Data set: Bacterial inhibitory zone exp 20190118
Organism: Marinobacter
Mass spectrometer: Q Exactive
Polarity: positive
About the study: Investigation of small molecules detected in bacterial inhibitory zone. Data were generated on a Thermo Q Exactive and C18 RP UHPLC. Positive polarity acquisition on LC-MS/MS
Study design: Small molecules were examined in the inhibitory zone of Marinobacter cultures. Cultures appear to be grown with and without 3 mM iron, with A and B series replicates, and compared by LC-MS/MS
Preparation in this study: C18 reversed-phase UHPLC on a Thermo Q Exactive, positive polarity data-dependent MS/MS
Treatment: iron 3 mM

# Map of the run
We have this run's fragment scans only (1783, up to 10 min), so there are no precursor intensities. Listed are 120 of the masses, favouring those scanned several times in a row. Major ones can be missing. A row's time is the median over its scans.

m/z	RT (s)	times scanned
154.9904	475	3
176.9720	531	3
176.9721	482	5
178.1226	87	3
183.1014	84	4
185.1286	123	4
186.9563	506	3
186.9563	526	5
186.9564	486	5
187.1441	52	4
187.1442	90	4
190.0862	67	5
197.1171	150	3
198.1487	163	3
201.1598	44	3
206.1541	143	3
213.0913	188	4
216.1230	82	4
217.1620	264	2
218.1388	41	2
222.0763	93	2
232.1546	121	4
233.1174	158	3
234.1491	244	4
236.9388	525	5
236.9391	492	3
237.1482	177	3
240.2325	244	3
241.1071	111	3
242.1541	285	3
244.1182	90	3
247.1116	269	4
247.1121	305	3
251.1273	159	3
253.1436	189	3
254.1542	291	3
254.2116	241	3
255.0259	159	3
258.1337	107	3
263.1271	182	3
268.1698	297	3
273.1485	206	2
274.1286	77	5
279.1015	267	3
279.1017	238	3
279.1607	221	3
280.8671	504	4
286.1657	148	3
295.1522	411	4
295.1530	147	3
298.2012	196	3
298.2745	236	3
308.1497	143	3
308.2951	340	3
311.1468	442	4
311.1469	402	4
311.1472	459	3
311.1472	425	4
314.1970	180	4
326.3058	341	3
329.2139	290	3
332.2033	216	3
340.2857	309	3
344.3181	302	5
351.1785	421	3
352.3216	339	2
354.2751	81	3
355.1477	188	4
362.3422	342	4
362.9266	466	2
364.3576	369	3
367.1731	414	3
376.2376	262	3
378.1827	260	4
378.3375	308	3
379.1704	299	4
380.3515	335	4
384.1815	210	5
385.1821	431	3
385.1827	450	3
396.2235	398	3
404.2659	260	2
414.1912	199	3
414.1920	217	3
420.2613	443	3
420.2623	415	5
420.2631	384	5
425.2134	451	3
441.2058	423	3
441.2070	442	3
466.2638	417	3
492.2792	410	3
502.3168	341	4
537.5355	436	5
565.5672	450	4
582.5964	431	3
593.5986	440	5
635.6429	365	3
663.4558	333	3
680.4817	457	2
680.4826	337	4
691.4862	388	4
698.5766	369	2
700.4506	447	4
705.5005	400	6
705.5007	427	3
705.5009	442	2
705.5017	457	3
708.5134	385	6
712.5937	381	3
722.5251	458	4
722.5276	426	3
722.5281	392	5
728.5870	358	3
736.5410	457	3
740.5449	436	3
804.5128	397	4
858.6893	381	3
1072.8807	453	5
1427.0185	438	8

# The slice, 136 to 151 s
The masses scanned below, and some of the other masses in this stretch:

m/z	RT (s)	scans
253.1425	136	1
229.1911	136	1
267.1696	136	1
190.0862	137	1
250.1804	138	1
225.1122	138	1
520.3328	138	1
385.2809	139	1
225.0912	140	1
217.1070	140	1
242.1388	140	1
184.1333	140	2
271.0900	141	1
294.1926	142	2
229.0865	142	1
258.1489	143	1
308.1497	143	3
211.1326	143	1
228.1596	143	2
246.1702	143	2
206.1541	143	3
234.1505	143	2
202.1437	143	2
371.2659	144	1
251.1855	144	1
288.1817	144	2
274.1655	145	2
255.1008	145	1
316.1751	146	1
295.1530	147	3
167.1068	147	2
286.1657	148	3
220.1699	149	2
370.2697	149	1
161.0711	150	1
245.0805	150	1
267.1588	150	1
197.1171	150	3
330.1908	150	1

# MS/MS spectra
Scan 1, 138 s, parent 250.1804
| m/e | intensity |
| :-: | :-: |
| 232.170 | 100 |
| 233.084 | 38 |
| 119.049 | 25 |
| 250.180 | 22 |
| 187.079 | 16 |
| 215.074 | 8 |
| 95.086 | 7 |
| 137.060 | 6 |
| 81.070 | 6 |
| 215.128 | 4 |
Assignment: Likely formula C15H23NO2 ([M+H]+, ion C15H24NO2+).
Peak assignments: m/z 250.180 precursor; m/z 232.170 C15H22NO+ (H2O lost); m/z 137.060 C8H9O2+; m/z 119.049 C8H7O+; m/z 95.086 C7H11+; m/z 81.070 C6H9+

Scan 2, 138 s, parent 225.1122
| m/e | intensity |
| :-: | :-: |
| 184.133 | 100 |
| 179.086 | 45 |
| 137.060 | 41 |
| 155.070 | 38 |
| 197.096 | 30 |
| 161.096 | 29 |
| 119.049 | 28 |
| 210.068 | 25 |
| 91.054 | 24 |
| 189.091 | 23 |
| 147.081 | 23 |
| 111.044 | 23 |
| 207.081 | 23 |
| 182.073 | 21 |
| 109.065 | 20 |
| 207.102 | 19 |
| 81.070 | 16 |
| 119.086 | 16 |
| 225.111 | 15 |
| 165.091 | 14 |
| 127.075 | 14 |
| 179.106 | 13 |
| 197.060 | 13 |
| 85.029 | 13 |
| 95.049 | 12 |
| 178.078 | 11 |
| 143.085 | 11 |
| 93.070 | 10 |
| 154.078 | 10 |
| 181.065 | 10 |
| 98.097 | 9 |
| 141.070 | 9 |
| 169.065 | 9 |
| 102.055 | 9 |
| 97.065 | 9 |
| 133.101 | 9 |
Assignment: Likely formula C12H16O4 ([M+H]+, ion C12H17O4+).
Peak assignments: m/z 225.111 precursor; m/z 207.102 C12H15O3+ (H2O lost); m/z 189.091 C12H13O2+ (2 H2O lost); m/z 179.106 C11H15O2+ (CH2O2 lost); m/z 165.091 C10H13O2+ (C2H4O2 lost); m/z 161.096 C11H13O+ (CH2O2 + H2O lost); m/z 155.070 C8H11O3+ (C4H6O lost); m/z 147.081 C10H11O+ (C2H6O3 lost); m/z 143.085 C11H11+; m/z 141.070 C11H9+; m/z 137.060 C8H9O2+ (C4H8O2 lost); m/z 133.101 C10H13+ (C2H4O4 lost); m/z 127.075 C7H11O2+ (C5H6O2 lost); m/z 119.086 C9H11+; m/z 119.049 C8H7O+; m/z 111.044 C6H7O2+; m/z 109.065 C7H9O+; m/z 97.065 C6H9O+; m/z 95.049 C6H7O+; m/z 93.070 C7H9+; m/z 91.054 C7H7+; m/z 85.029 C4H5O2+; m/z 81.070 C6H9+

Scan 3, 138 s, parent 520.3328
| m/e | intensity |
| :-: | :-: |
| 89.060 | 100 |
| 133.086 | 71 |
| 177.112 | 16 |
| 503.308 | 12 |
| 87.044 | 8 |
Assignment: Neutral formula C22H46O12 ([M+NH4]+); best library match undecaethylene glycol, SMILES OCCOCCOCCOCCOCCOCCOCCOCCOCCOCCOCCO. Compound class: Organooxygen compounds.
Peak assignments: m/z 503.308 C22H47O12+ (NH3 lost); m/z 177.112 C8H17O4+ (*CCOCCOCCOCCO); m/z 133.086 C6H13O3+ (*CCOCCOCCO); m/z 89.060 C4H9O2+ (*CCOCCO); m/z 87.044 C4H7O2+

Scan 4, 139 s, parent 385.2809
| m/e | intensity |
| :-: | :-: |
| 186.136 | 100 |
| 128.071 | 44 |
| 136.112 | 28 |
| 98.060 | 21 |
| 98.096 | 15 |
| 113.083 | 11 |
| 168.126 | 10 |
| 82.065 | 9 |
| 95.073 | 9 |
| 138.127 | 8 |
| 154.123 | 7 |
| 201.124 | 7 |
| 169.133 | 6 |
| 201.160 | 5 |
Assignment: Fragments with one fitting formula: 138.127 C9H16N+, 136.112 C9H14N+, 98.096 C6H12N+, 82.065 C5H8N+. Candidate ion formulas, none certain: C19H37N4O4+ 0.16.

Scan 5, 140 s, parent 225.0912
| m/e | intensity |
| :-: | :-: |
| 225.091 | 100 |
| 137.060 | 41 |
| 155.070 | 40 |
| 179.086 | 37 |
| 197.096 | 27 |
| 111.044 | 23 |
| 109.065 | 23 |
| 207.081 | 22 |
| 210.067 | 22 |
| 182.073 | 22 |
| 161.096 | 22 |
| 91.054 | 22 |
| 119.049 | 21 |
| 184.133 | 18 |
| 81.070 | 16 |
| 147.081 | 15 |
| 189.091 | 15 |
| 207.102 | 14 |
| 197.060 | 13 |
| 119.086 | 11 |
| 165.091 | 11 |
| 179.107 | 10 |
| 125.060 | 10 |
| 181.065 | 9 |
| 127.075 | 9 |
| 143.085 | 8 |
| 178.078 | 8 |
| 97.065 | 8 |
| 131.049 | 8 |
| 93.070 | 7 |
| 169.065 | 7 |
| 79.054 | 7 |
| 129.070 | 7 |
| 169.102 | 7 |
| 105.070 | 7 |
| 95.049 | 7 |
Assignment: The ion is C15H13O2+.
Peak assignments: m/z 225.091 precursor; m/z 210.067 C14H10O2+•; m/z 207.081 C15H11O+ (H2O lost); m/z 197.096 C14H13O+ (CO lost); m/z 197.060 C13H9O2+ (C2H4 lost); m/z 182.073 C13H10O+•; m/z 181.065 C13H9O+ (C2H4O lost); m/z 179.086 C14H11+ (CH2O2 lost); m/z 178.078 C14H10+•; m/z 169.102 C13H13+ (C2O2 lost); m/z 169.065 C12H9O+ (C3H4O lost); m/z 143.085 C11H11+ (C4H2O2 lost); m/z 137.060 C8H9O2+ (C7H4 lost); m/z 131.049 C9H7O+ (C6H6O lost); m/z 129.070 C10H9+ (C5H4O2 lost); m/z 125.060 C7H9O2+; m/z 119.049 C8H7O+; m/z 111.044 C6H7O2+; m/z 109.065 C7H9O+; m/z 105.070 C8H9+; m/z 95.049 C6H7O+; m/z 93.070 C7H9+; m/z 91.054 C7H7+; m/z 79.054 C6H7+

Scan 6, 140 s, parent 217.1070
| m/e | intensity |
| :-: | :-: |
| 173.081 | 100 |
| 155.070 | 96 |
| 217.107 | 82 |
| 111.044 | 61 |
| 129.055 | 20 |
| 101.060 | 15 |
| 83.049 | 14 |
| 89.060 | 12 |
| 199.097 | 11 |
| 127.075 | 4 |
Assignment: The ion is C10H17O5+.
Peak assignments: m/z 217.107 precursor; m/z 199.097 C10H15O4+ (H2O lost); m/z 173.081 C8H13O4+ (C2H4O lost); m/z 155.070 C8H11O3+ (C2H6O2 lost); m/z 129.055 C6H9O3+ (C4H8O2 lost); m/z 127.075 C7H11O2+ (C3H6O3 lost); m/z 111.044 C6H7O2+; m/z 101.060 C5H9O2+; m/z 89.060 C4H9O2+; m/z 83.049 C5H7O+

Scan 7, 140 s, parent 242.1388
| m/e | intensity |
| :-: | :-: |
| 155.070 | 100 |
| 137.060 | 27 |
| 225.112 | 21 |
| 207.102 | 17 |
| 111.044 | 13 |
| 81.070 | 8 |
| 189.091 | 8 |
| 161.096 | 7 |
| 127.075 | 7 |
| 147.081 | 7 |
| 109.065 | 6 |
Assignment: Elutes with scan 2, and the two masses fit one molecule, C12H16O4, as [M+H]+ there and [M+NH4]+ here. That would make the ion C12H20NO4+.
Peak assignments: m/z 225.112 C12H17O4+ (NH3 lost); m/z 207.102 C12H15O3+ (H2O + NH3 lost); m/z 189.091 C12H13O2+ (2 H2O + NH3 lost); m/z 161.096 C11H13O+; m/z 155.070 C8H11O3+ (C4H9NO lost); m/z 147.081 C10H11O+; m/z 137.060 C8H9O2+; m/z 127.075 C7H11O2+; m/z 111.044 C6H7O2+; m/z 109.065 C7H9O+; m/z 81.070 C6H9+

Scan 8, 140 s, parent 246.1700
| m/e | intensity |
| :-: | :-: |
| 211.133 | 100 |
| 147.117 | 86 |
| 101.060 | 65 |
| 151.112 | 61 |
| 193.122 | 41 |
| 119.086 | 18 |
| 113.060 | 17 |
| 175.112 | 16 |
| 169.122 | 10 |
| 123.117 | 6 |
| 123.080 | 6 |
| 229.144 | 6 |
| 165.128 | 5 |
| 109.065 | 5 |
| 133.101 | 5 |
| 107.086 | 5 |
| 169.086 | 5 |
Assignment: Likely formula C12H20O4 ([M+NH4]+, ion C12H24NO4+).
Peak assignments: m/z 229.144 C12H21O4+ (NH3 lost); m/z 211.133 C12H19O3+ (H2O + NH3 lost); m/z 193.122 C12H17O2+ (2 H2O + NH3 lost); m/z 175.112 C12H15O+; m/z 169.122 C10H17O2+ (C2H7NO2 lost); m/z 169.086 C9H13O3+; m/z 165.128 C11H17O+; m/z 151.112 C10H15O+; m/z 147.117 C11H15+; m/z 133.101 C10H13+; m/z 123.117 C9H15+; m/z 119.086 C9H11+; m/z 113.060 C6H9O2+; m/z 109.065 C7H9O+; m/z 107.086 C8H11+; m/z 101.060 C5H9O2+

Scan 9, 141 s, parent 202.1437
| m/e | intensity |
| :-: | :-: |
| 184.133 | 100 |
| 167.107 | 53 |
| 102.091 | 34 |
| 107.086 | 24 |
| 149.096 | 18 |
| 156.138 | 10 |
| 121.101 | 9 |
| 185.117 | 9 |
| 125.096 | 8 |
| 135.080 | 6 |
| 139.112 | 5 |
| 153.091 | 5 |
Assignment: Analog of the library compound (NCC1(CC(=O)O)CC2CCC2C1); mass difference +18.0106, +H2O. Ion formula C10H20NO3+. The formula is firmer than the structure.
Peak assignments: m/z 185.117 C10H17O3+ (NH3 lost); m/z 184.133 C10H18NO2+ (H2O lost); m/z 167.107 C10H15O2+ (H2O + NH3 lost); m/z 149.096 C10H13O+ (2 H2O + NH3 lost); m/z 139.112 C9H15O+ (CH5NO2 lost); m/z 125.096 C8H13O+ (C2H7NO2 lost); m/z 121.101 C9H13+; m/z 107.086 C8H11+

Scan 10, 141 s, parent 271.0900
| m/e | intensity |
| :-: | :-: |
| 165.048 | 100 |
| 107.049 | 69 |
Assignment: Likely formula C15H14N2OS ([M+H]+, ion C15H15N2OS+).
Peak assignments: m/z 165.048 C8H9N2S+; m/z 107.049 C7H7O+

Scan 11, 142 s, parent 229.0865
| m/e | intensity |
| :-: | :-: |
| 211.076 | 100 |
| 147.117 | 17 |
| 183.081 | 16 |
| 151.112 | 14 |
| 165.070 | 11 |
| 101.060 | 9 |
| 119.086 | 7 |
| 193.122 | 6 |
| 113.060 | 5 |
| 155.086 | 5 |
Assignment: Likely formula C14H12O3 ([M+H]+, ion C14H13O3+).
Peak assignments: m/z 211.076 C14H11O2+ (H2O lost); m/z 183.081 C13H11O+ (CH2O2 lost); m/z 165.070 C13H9+ (CH2O2 + H2O lost); m/z 155.086 C12H11+ (C2H2O3 lost); m/z 113.060 C6H9O2+

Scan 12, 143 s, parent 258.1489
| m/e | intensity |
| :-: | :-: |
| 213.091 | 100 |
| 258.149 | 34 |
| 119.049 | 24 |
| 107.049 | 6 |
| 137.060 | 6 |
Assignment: The ion is C16H20NO2+. Likely class: Benzene and substituted derivatives.
Peak assignments: m/z 258.149 precursor; m/z 213.091 C14H13O2+ (C2H7N lost); m/z 137.060 C8H9O2+; m/z 119.049 C8H7O+; m/z 107.049 C7H7O+

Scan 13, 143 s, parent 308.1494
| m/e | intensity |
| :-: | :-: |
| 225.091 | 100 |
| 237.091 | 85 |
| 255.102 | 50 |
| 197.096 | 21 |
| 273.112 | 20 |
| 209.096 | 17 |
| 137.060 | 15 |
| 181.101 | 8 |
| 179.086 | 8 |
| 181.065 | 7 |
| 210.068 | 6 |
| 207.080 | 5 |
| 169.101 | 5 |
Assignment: The ion is C16H22NO5+.
Peak assignments: m/z 273.112 C16H17O4+ (H2O + NH3 lost); m/z 255.102 C16H15O3+ (2 H2O + NH3 lost); m/z 237.091 C16H13O2+; m/z 225.091 C15H13O2+; m/z 209.096 C15H13O+; m/z 207.080 C15H11O+; m/z 197.096 C14H13O+; m/z 181.101 C14H13+; m/z 181.065 C13H9O+; m/z 179.086 C14H11+; m/z 169.101 C13H13+; m/z 137.060 C8H9O2+
Structure candidates for C16H18O5 [M+NH4]+, most likely first: OCc1cc(Cc2cc(CO)c(O)c(CO)c2)ccc1O, p=0.13; OCc1cc(Cc2cccc(CO)c2O)cc(CO)c1O, p=0.08; OCc1cc(CO)c(O)c(Cc2cccc(CO)c2O)c1, p=0.08; OCc1cccc(Oc2cccc(CO)c2CO)c1CO, p=0.03; other, p=0.68

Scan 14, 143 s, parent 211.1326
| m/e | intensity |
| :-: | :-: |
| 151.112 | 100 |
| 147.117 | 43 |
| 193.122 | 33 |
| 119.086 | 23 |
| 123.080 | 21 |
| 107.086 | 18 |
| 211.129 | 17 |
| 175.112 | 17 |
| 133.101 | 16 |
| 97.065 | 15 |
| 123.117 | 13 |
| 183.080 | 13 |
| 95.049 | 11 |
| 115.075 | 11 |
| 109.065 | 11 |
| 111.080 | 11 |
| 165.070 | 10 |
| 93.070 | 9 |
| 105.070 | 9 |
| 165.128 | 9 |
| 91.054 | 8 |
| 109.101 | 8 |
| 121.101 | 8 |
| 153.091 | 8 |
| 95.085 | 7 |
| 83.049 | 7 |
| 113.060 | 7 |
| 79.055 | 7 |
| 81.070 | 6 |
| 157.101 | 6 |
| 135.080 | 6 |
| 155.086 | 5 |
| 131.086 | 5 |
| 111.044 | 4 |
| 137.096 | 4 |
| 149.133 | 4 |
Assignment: Elutes with scan 8, and together they fit one molecule, C12H20O4, as [M+NH4]+ there and [M+H-H2O]+ here. So this ion is probably C12H19O3+.
Peak assignments: m/z 193.122 C12H17O2+ (H2O lost); m/z 175.112 C12H15O+ (2 H2O lost); m/z 165.128 C11H17O+ (CH2O2 lost); m/z 157.101 C12H13+ (3 H2O lost); m/z 153.091 C9H13O2+ (C3H6O lost); m/z 151.112 C10H15O+ (C2H4O2 lost); m/z 149.133 C11H17+ (CH2O3 lost); m/z 147.117 C11H15+ (CH2O2 + H2O lost); m/z 137.096 C9H13O+ (C3H6O2 lost); m/z 135.080 C9H11O+ (C3H8O2 lost); m/z 133.101 C10H13+ (C2H6O3 lost); m/z 131.086 C10H11+; m/z 123.117 C9H15+ (C3H4O3 lost); m/z 121.101 C9H13+ (C3H6O3 lost); m/z 119.086 C9H11+ (C3H8O3 lost); m/z 115.075 C6H11O2+ (C6H8O lost); m/z 113.060 C6H9O2+ (C6H10O lost); m/z 111.080 C7H11O+; m/z 111.044 C6H7O2+; m/z 109.101 C8H13+; m/z 109.065 C7H9O+; m/z 107.086 C8H11+; m/z 105.070 C8H9+; m/z 97.065 C6H9O+; m/z 95.085 C7H11+; m/z 95.049 C6H7O+; m/z 93.070 C7H9+; m/z 91.054 C7H7+; m/z 83.049 C5H7O+; m/z 81.070 C6H9+; m/z 79.055 C6H7+

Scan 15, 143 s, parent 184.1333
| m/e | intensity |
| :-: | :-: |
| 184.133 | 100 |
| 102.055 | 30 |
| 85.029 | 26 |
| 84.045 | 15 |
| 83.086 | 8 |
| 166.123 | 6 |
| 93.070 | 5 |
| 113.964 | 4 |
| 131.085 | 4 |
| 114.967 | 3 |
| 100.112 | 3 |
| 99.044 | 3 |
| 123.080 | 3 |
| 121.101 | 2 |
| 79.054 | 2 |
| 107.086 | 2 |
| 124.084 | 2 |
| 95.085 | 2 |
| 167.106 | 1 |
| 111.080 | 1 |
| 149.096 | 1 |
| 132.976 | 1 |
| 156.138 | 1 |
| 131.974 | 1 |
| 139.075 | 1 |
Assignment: The ion is C10H18NO2+.
Peak assignments: m/z 184.133 precursor; m/z 167.106 C10H15O2+ (NH3 lost); m/z 166.123 C10H16NO+ (H2O lost); m/z 156.138 C9H18NO+ (CO lost); m/z 149.096 C10H13O+ (H2O + NH3 lost); m/z 139.075 C8H11O2+ (C2H7N lost); m/z 131.085 C10H11+ (2 H2O + NH3 lost); m/z 121.101 C9H13+ (CH5NO2 lost); m/z 111.080 C7H11O+ (C3H7NO lost); m/z 107.086 C8H11+ (C2H7NO2 lost); m/z 102.055 C4H8NO2+ (C6H10 lost); m/z 100.112 C6H14N+ (C4H4O2 lost); m/z 99.044 C5H7O2+ (C5H11N lost); m/z 95.085 C7H11+ (C3H7NO2 lost); m/z 93.070 C7H9+ (C3H9NO2 lost); m/z 85.029 C4H5O2+ (C6H13N lost); m/z 84.045 C4H6NO+; m/z 83.086 C6H11+; m/z 79.054 C6H7+

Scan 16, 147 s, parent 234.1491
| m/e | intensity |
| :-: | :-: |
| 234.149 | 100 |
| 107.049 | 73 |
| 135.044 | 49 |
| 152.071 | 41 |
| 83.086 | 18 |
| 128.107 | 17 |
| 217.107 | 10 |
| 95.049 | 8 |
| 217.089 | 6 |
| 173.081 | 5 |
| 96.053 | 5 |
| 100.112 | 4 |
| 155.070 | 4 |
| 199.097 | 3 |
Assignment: The ion is C14H20NO2+.
Peak assignments: m/z 234.149 precursor; m/z 152.071 C8H10NO2+ (C6H10 lost); m/z 135.044 C8H7O2+ (C6H13N lost); m/z 128.107 C7H14NO+; m/z 107.049 C7H7O+; m/z 100.112 C6H14N+; m/z 95.049 C6H7O+; m/z 83.086 C6H11+

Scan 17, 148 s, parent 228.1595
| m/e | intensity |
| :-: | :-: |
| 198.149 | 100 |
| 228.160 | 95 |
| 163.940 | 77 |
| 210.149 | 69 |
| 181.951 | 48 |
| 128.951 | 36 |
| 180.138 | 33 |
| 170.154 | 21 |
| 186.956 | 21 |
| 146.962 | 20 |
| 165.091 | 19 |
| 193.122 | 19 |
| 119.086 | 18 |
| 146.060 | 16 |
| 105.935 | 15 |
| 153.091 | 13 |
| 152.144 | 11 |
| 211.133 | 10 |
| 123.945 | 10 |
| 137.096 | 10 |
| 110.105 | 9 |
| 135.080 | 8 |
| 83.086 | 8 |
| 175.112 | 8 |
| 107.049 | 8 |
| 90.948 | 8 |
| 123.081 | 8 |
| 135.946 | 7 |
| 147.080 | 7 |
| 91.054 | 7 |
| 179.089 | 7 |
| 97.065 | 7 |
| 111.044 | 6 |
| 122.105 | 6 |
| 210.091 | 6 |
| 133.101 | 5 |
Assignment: The ion is C12H22NO3+.
Peak assignments: m/z 228.160 precursor; m/z 211.133 C12H19O3+ (NH3 lost); m/z 210.149 C12H20NO2+ (H2O lost); m/z 198.149 C11H20NO2+ (CH2O lost); m/z 193.122 C12H17O2+ (H2O + NH3 lost); m/z 180.138 C11H18NO+ (CH4O2 lost); m/z 175.112 C12H15O+ (2 H2O + NH3 lost); m/z 170.154 C10H20NO+ (C2H2O2 lost); m/z 165.091 C10H13O2+; m/z 153.091 C9H13O2+ (C3H9NO lost); m/z 152.144 C10H18N+ (C2H4O3 lost); m/z 147.080 C10H11O+; m/z 137.096 C9H13O+ (C3H9NO2 lost); m/z 135.080 C9H11O+; m/z 133.101 C10H13+; m/z 119.086 C9H11+; m/z 111.044 C6H7O2+; m/z 107.049 C7H7O+; m/z 97.065 C6H9O+; m/z 91.054 C7H7+; m/z 83.086 C6H11+

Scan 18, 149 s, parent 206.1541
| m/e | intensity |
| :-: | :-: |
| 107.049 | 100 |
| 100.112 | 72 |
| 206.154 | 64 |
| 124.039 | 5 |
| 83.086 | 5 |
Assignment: Likely formula C13H19NO ([M+H]+, ion C13H20NO+). Likely class: Phenols.
Peak assignments: m/z 206.154 precursor; m/z 107.049 C7H7O+ (C6H13N lost); m/z 100.112 C6H14N+; m/z 83.086 C6H11+
Structure candidates for C13H19NO [M+H]+, most likely first: 2-[(cyclohexylamino)methyl]phenol, Oc1ccccc1CNC1CCCCC1, p=0.46; other, p=0.54

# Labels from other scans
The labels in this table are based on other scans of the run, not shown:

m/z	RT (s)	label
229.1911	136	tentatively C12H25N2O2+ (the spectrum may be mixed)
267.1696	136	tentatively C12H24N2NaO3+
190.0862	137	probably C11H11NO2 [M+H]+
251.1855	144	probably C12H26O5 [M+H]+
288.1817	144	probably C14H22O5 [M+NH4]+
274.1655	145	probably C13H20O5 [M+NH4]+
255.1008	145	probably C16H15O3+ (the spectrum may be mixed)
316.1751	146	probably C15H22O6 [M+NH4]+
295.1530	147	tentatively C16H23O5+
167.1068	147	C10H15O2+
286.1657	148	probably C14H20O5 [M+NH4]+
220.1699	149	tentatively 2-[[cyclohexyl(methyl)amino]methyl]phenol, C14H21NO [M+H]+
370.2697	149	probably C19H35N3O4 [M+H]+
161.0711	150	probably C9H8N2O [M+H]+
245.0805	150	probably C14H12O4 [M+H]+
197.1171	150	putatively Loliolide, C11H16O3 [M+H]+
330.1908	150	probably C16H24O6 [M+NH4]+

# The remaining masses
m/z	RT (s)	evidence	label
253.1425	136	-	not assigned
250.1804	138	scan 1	probably C15H23NO2 [M+H]+
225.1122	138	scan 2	probably C12H16O4 [M+H]+
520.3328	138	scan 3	putatively undecaethylene glycol, C22H46O12 [M+NH4]+, usually a lab contaminant
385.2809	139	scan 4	not assigned
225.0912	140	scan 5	C15H13O2+
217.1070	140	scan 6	C10H17O5+
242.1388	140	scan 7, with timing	probably [M+NH4]+ of the molecule that gives 225.1122 (C12H16O4)
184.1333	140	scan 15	C10H18NO2+
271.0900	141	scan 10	probably C15H14N2OS [M+H]+
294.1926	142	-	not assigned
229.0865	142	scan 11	probably C14H12O3 [M+H]+
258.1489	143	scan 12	C16H20NO2+
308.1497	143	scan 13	C16H22NO5+
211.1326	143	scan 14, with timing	probably [M+H-H2O]+ of the molecule that gives 246.1702 (C12H20O4)
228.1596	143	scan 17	C12H22NO3+
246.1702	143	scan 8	probably C12H20O4 [M+NH4]+
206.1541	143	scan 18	probably C13H19NO [M+H]+
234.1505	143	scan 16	C14H20NO2+
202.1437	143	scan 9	C10H20NO3+
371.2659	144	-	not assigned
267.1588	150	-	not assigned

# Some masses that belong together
- At 138 s, 2 masses probably come from one molecule, C12H16O4: 225.1122 [M+H]+ and 242.1388 [M+NH4]+.
- At 143 s, 2 masses probably come from one molecule, C12H20O4: 246.1702 [M+NH4]+ and 211.1326 [M+H-H2O]+.